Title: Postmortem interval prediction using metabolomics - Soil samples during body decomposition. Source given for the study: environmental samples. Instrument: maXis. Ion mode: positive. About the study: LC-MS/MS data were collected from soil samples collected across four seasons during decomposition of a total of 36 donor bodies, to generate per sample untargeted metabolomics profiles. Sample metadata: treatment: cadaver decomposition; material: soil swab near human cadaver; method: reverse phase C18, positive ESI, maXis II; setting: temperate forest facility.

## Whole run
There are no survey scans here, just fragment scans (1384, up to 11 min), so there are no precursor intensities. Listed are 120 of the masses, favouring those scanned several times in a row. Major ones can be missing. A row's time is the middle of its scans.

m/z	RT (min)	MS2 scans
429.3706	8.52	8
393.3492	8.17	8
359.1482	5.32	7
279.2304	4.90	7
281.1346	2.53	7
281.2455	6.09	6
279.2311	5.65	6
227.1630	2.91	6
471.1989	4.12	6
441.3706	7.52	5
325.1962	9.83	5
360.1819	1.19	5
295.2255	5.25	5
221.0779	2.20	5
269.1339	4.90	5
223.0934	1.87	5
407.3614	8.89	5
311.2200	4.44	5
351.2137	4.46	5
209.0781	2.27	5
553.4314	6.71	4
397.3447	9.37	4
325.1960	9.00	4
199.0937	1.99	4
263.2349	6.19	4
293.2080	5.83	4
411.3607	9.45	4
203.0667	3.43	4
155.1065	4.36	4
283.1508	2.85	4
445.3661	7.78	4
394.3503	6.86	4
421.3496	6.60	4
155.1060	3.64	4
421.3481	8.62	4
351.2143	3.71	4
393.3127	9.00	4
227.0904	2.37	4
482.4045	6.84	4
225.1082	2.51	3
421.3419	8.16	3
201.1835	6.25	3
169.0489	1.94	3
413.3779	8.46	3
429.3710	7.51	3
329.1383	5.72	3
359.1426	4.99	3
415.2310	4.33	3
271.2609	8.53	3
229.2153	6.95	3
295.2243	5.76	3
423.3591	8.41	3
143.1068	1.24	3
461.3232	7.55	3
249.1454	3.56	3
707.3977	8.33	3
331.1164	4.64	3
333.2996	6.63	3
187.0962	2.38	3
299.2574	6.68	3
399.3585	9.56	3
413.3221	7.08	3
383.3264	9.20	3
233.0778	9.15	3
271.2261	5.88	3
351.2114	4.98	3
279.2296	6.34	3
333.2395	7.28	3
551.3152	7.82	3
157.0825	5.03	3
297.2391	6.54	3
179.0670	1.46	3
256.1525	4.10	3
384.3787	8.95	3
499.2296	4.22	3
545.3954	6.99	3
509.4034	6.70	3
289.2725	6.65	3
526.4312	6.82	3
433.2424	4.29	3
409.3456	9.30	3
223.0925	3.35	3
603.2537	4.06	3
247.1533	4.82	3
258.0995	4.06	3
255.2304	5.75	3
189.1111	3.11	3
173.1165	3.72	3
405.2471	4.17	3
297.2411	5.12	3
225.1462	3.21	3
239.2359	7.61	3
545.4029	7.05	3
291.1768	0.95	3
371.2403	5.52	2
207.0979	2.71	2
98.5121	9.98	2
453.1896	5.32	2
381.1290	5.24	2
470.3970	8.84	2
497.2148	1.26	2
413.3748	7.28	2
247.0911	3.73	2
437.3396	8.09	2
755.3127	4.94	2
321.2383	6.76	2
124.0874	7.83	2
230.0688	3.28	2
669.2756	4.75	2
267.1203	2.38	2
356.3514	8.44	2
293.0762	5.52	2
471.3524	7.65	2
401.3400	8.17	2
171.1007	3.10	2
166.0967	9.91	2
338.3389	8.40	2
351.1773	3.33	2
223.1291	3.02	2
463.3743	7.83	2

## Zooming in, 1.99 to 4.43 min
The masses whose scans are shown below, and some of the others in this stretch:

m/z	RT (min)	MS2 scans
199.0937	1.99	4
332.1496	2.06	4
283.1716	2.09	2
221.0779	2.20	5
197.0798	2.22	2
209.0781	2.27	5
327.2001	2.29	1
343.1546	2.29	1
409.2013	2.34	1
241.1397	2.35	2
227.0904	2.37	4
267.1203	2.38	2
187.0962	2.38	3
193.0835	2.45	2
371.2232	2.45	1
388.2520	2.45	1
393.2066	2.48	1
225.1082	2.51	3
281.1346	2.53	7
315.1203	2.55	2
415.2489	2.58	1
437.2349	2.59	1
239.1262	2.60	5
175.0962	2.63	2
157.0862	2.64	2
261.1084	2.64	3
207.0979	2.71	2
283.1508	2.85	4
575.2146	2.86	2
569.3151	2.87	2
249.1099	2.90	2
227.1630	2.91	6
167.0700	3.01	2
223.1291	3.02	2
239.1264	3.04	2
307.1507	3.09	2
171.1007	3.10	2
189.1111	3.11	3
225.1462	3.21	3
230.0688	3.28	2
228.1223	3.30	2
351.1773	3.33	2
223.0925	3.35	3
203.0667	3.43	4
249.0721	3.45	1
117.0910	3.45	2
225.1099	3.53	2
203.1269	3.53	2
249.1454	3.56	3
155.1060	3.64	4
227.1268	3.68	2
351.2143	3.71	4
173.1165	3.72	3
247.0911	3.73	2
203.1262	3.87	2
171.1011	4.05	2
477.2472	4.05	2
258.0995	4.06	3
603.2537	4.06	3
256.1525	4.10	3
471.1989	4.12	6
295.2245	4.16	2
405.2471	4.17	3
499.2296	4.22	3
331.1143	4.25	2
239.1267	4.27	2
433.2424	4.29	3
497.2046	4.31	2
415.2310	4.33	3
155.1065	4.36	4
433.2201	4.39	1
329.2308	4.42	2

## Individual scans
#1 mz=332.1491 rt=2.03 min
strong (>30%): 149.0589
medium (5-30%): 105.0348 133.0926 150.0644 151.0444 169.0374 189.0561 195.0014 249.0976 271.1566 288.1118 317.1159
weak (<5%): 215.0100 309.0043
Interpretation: [M+NH4]+ of C18H18O5: Diethylene glycol dibenzoate, O=C(OCCOCCOC(=O)c1ccccc1)c1ccccc1.
Possible structures for C18H18O5 [M+NH4]+ (probability): Diethylene glycol dibenzoate, O=C(OCCOCCOC(=O)c1ccccc1)c1ccccc1 0.93; not listed 0.07
Peak assignments: 105.0348 C7H5O+ benzoyl; 149.0589 C9H9O2+; 189.0561 C11H9O3+

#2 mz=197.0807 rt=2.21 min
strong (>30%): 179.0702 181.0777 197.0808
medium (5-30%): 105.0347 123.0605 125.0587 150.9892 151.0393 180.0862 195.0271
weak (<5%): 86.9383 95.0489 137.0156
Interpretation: Ion C10H13O4+, likely [M+H]+ of C10H12O4; structure open.
Possible structures for C10H12O4 [M+H]+ (probability): beta-Hydroxypropiovanillone, COc1cc(C(=O)CCO)ccc1O 0.05; 5-ethoxy-2-methoxybenzoic acid, CCOc1ccc(OC)c(C(=O)O)c1 0.04; CC1OC(=O)C2=C(O)C=CCC2C1O 0.04; not listed 0.87
Peak assignments: 95.0489 C6H7O+; 105.0347 C7H5O+ (C3H8O3 lost); 125.0587 C7H9O2+ (C3H4O2 lost); 151.0393 C8H7O3+ (C2H6O lost); 179.0702 C10H11O3+ (H2O lost); 197.0808 precursor

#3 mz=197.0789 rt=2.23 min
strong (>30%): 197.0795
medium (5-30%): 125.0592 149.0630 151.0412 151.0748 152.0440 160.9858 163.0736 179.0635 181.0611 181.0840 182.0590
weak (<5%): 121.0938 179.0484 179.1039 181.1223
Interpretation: Tentative composition C10H13O4+. This scan alone may not settle the call.

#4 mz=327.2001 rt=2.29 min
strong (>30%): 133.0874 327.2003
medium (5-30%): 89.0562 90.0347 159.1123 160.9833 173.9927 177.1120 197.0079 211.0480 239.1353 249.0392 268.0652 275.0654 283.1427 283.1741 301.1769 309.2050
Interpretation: [M+H]+ of C14H30O8; best candidate, uncertain: heptaethylene glycol, OCCOCCOCCOCCOCCOCCOCCO.

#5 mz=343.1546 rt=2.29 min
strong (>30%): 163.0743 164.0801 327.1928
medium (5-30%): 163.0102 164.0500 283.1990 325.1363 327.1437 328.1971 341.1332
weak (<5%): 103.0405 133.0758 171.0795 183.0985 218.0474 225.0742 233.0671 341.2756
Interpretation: [M+H]+ of C20H22O5; best candidate, uncertain: Di(propylene glycol) dibenzoate, CC(COCC(C)OC(=O)c1ccccc1)OC(=O)c1ccccc1.
Possible structures for C20H22O5 [M+H]+ (probability): Di(propylene glycol) dibenzoate, CC(COCC(C)OC(=O)c1ccccc1)OC(=O)c1ccccc1 0.60; not listed 0.40
Peak assignments: 163.0743 C10H11O2+

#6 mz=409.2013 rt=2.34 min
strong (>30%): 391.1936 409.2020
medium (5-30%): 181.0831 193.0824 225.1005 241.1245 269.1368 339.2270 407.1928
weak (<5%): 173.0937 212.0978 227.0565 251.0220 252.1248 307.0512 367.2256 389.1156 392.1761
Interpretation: Losses from the precursor: H2O to 391.1936. Ranked ion formulas (unconfirmed): C17H30N4NaO6+, score 0.15; C17H33N2O7S+, score 0.08. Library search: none.

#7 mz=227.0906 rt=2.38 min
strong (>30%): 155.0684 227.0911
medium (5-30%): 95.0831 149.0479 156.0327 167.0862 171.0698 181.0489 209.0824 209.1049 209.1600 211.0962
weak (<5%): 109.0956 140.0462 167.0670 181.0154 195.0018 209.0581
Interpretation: Ion C11H15O5+, likely [M+H]+ of C11H14O5; structure open.

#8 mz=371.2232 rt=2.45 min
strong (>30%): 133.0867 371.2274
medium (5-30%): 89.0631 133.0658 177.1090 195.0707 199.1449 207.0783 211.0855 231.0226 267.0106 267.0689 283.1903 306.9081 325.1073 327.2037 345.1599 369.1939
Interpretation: Tentative composition C16H35O9+. This scan alone may not settle the call.

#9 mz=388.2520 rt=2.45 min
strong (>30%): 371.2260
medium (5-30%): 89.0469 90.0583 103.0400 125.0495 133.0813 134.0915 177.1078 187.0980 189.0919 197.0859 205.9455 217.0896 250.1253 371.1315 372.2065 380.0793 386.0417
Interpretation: [M+NH4]+ of C16H34O9, probably Octaethylene glycol, OCCOCCOCCOCCOCCOCCOCCOCCO. Class: Organooxygen compounds. This scan alone may not settle the call.
Possible structures for C16H34O9 [M+NH4]+ (probability): Octaethylene glycol, OCCOCCOCCOCCOCCOCCOCCOCCO 0.83; not listed 0.17
Peak assignments: 103.0400 C4H7O3+; 187.0980 C9H15O4+; 189.0919 C12H13O2+; 371.2260 C16H35O9+ (NH3 lost)

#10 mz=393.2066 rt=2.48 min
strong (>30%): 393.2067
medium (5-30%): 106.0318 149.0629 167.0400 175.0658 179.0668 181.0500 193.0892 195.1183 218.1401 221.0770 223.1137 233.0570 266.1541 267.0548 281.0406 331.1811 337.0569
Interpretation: Elutes with scan 9, and the two masses fit one molecule, C16H34O9, as [M+NH4]+ there and [M+Na]+ here. That would make the ion C16H34NaO9+.

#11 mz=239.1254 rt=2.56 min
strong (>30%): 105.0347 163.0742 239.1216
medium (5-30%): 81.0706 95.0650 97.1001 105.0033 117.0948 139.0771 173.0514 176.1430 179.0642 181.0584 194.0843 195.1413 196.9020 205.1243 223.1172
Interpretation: Low-mass fragments fit 97.1001 C7H13+, 81.0706 C6H9+. Ranked ion formulas (unconfirmed): C13H19O4+, score 0.21. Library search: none.

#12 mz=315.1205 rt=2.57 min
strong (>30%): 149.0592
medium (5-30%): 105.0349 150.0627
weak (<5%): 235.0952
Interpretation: [M+H]+ of C18H18O5, probably Diethylene glycol dibenzoate, O=C(OCCOCCOC(=O)c1ccccc1)c1ccccc1. This scan alone may not settle the call.
Possible structures for C18H18O5 [M+H]+ (probability): Diethylene glycol dibenzoate, O=C(OCCOCCOC(=O)c1ccccc1)c1ccccc1 0.83; not listed 0.17
Peak assignments: 105.0349 C7H5O+ benzoyl; 149.0592 C9H9O2+

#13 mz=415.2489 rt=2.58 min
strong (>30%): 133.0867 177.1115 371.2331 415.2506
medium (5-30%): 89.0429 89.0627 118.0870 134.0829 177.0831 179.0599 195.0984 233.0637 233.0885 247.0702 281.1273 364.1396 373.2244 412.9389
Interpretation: Tentative composition C18H39O10+. This scan alone may not settle the call. Much of the strong signal is not assigned to this ion.

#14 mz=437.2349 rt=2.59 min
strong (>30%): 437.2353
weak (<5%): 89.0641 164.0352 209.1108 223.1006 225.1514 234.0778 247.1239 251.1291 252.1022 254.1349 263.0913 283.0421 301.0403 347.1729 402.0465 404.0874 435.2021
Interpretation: Tentative composition C18H38NaO10+. Another ion of the same compound would help confirm this.

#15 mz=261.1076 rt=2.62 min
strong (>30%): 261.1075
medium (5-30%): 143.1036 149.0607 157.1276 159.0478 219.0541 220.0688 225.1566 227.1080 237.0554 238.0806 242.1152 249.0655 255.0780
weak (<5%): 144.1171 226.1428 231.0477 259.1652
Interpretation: Ion formula C13H18NaO4+; adduct and structure open. Another ion of the same compound would help confirm this.

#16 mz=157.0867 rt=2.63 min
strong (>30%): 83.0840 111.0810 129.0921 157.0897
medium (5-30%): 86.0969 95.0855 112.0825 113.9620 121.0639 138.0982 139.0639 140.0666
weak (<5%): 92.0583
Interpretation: Ion C8H13O3+, likely [M+H]+ of C8H12O3; structure open.
Possible structures for C8H12O3 [M+H]+ (probability): 3,3,5-trimethyloxane-2,6-dione, CC1CC(C)(C)C(=O)OC1=O 0.11; not listed 0.89
Peak assignments: 83.0840 C6H11+ (C2H2O3 lost); 95.0855 C7H11+ (CH2O3 lost); 111.0810 C7H11O+ (CH2O2 lost); 121.0639 C8H9O+ (2 H2O lost); 129.0921 C7H13O2+ (CO lost)

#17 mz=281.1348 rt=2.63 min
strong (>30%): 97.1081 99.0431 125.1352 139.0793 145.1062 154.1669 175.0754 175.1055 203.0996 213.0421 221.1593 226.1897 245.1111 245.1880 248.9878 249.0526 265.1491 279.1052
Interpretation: No formula scored well. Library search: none.

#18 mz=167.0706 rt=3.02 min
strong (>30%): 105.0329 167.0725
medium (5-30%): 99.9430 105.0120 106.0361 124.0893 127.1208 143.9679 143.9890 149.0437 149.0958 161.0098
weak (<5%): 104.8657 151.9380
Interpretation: Tentative composition C9H11O3+. This scan alone may not settle the call.

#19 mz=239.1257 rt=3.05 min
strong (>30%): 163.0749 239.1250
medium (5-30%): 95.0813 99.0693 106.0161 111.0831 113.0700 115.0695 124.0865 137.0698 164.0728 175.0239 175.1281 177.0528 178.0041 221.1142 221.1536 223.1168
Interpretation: Ion C13H19O4+, likely [M+H]+ of C13H18O4; structure open. Class: Benzene and substituted derivatives. This scan alone may not settle the call.
Possible structures for C13H18O4 [M+H]+ (probability): 1-(2-hydroxypropoxy)propan-2-yl benzoate, CC(O)COCC(C)OC(=O)c1ccccc1 0.29; 1-(1-hydroxypropan-2-yloxy)propan-2-yl benzoate, CC(CO)OCC(C)OC(=O)c1ccccc1 0.06; not listed 0.65
Peak assignments: 163.0749 C10H11O2+ (C3H8O2 lost); 177.0528 C10H9O3+; 239.1250 precursor

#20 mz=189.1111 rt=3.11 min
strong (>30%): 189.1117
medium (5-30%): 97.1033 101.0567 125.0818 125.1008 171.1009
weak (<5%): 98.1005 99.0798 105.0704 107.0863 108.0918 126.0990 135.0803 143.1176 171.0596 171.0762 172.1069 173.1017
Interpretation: Ion formula C9H17O4+; adduct and structure open. This scan alone may not settle the call.

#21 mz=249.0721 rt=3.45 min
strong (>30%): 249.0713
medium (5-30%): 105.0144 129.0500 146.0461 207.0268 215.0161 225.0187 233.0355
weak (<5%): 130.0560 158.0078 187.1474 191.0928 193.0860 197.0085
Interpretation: Losses from the precursor: C3H6 to 207.0268, C3H9NO2 to 158.0078. No formula scored well. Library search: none.

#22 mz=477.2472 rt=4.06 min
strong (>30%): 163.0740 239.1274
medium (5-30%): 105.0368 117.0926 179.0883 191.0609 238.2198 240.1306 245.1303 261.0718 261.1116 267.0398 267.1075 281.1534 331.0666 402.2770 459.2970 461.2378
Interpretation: Ion C26H37O8+, likely [2M+H]+ of C13H18O4; structure open. Class: Benzene and substituted derivatives. Another ion of the same compound would help confirm this.
Peak assignments: 117.0926 C6H13O2+; 163.0740 C10H11O2+; 239.1274 C13H19O4+; 245.1303 C19H17+; 261.1116 C15H17O4+; 267.1075 C10H19O8+; 281.1534 C19H21O2+

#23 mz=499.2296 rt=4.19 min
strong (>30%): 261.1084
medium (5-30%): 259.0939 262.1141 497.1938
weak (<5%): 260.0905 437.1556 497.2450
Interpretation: Ion formula C26H36NaO8+; adduct and structure open.
Peak assignments: 261.1084 C13H18NaO4+

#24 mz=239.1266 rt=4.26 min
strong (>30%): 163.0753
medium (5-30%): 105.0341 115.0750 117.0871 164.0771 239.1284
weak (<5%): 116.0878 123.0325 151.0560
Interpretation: Ion C13H19O4+, likely [M+H]+ of C13H18O4; structure open. Class: Benzene and substituted derivatives.
Peak assignments: 105.0341 C7H5O+; 115.0750 C6H11O2+; 163.0753 C10H11O2+ (C3H8O2 lost); 239.1284 precursor

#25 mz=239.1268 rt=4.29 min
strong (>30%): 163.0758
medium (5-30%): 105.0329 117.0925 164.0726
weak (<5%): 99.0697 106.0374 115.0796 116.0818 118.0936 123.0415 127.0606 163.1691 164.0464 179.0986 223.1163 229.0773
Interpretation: Ion C13H19O4+, likely [M+H]+ of C13H18O4; structure open. Class: Benzene and substituted derivatives.
Peak assignments: 105.0329 C7H5O+; 117.0925 C6H13O2+; 163.0758 C10H11O2+ (C3H8O2 lost)

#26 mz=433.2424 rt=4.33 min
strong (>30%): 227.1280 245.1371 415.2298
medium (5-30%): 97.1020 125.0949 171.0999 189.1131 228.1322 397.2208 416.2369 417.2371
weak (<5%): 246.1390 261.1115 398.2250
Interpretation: Tentative composition C21H37O9+.
Peak assignments: 97.1020 C7H13+; 125.0949 C8H13O+; 171.0999 C9H15O3+; 189.1131 C9H17O4+; 227.1280 C12H19O4+; 245.1371 C12H21O5+; 397.2208 C21H33O7+ (2 H2O lost); 415.2298 C21H35O8+ (H2O lost)

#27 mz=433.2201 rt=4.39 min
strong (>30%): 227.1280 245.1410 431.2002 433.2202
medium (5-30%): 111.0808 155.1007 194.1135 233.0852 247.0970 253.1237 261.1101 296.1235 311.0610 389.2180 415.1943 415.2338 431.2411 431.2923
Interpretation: Tentative composition C24H33O7+. The call may need more than this one scan.

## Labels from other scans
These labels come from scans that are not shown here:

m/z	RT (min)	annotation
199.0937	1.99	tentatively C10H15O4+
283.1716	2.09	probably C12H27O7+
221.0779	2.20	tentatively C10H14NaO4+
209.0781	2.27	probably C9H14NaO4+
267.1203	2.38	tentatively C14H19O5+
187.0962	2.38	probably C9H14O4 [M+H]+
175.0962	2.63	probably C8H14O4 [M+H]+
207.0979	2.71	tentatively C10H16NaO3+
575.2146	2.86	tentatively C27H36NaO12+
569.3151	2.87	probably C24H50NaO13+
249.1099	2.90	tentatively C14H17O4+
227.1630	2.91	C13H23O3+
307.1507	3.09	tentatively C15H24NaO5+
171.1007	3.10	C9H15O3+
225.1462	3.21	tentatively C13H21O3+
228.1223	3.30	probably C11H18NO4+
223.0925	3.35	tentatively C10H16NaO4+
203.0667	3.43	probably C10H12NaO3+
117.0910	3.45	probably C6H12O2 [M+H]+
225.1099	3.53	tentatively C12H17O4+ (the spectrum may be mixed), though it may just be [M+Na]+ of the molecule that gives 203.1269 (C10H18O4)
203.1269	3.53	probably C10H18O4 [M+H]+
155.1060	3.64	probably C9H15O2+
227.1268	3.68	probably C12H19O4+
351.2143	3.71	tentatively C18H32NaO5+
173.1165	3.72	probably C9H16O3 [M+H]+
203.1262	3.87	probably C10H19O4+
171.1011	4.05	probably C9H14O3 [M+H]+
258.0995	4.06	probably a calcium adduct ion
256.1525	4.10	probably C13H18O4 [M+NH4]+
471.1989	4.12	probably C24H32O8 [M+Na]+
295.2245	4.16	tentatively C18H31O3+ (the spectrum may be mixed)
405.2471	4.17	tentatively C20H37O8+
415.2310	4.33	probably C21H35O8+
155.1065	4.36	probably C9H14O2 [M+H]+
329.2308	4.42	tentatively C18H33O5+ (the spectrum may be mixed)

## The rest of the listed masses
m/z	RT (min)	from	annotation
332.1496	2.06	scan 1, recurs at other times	Diethylene glycol dibenzoate, C18H18O5 [M+NH4]+, usually a lab contaminant (perhaps background, or a peak's tail)
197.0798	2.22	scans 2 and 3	probably C10H12O4 [M+H]+
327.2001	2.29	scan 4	tentatively heptaethylene glycol, C14H30O8 [M+H]+, usually a lab contaminant
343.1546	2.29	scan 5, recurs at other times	tentatively Di(propylene glycol) dibenzoate, C20H22O5 [M+H]+, usually a lab contaminant (perhaps background, or a peak's tail)
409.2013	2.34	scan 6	unknown
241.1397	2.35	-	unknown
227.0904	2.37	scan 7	probably C11H14O5 [M+H]+
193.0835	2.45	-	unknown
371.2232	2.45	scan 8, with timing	probably [M+H]+ of the molecule that gives 388.2520 (likely Octaethylene glycol), usually a lab contaminant
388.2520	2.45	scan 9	likely Octaethylene glycol, C16H34O9 [M+NH4]+, usually a lab contaminant
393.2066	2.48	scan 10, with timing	probably [M+Na]+ of the molecule that gives 388.2520 (likely Octaethylene glycol), usually a lab contaminant
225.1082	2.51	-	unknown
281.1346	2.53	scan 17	unknown
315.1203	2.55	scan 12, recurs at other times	likely Diethylene glycol dibenzoate, C18H18O5 [M+H]+, usually a lab contaminant (perhaps background, or a peak's tail)
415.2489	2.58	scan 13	tentatively C18H39O10+ (the spectrum may be mixed)
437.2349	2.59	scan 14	tentatively C18H38NaO10+
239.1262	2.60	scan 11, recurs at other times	unknown (perhaps background, or a peak's tail)
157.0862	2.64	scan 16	probably C8H12O3 [M+H]+
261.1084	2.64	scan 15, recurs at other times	probably C13H18NaO4+ (perhaps background, or a peak's tail)
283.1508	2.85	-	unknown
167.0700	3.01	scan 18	tentatively C9H11O3+
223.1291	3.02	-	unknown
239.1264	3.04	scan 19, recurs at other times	probably C13H18O4 [M+H]+ (perhaps background, or a peak's tail)
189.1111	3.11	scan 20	probably C9H17O4+
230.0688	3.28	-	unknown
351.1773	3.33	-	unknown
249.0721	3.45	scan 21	unknown
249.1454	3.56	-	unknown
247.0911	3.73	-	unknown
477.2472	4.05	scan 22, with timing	probably [2M+H]+ of the molecule that gives 256.1525 (C13H18O4)
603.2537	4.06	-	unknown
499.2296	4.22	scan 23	C26H36NaO8+
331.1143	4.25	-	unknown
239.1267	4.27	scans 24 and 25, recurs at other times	probably C13H18O4 [M+H]+ (perhaps background, or a peak's tail)
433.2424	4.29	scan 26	tentatively C21H37O9+
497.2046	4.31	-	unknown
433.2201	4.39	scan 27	tentatively C24H33O7+

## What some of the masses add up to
- At 2.45 min, 3 masses probably come from one molecule, likely Octaethylene glycol (C16H34O9), usually a lab contaminant: 388.2520 [M+NH4]+, 371.2232 [M+H]+ and 393.2066 [M+Na]+.
- At 4.10 min, 2 masses probably come from one molecule, C13H18O4: 256.1525 [M+NH4]+ and 477.2472 [2M+H]+.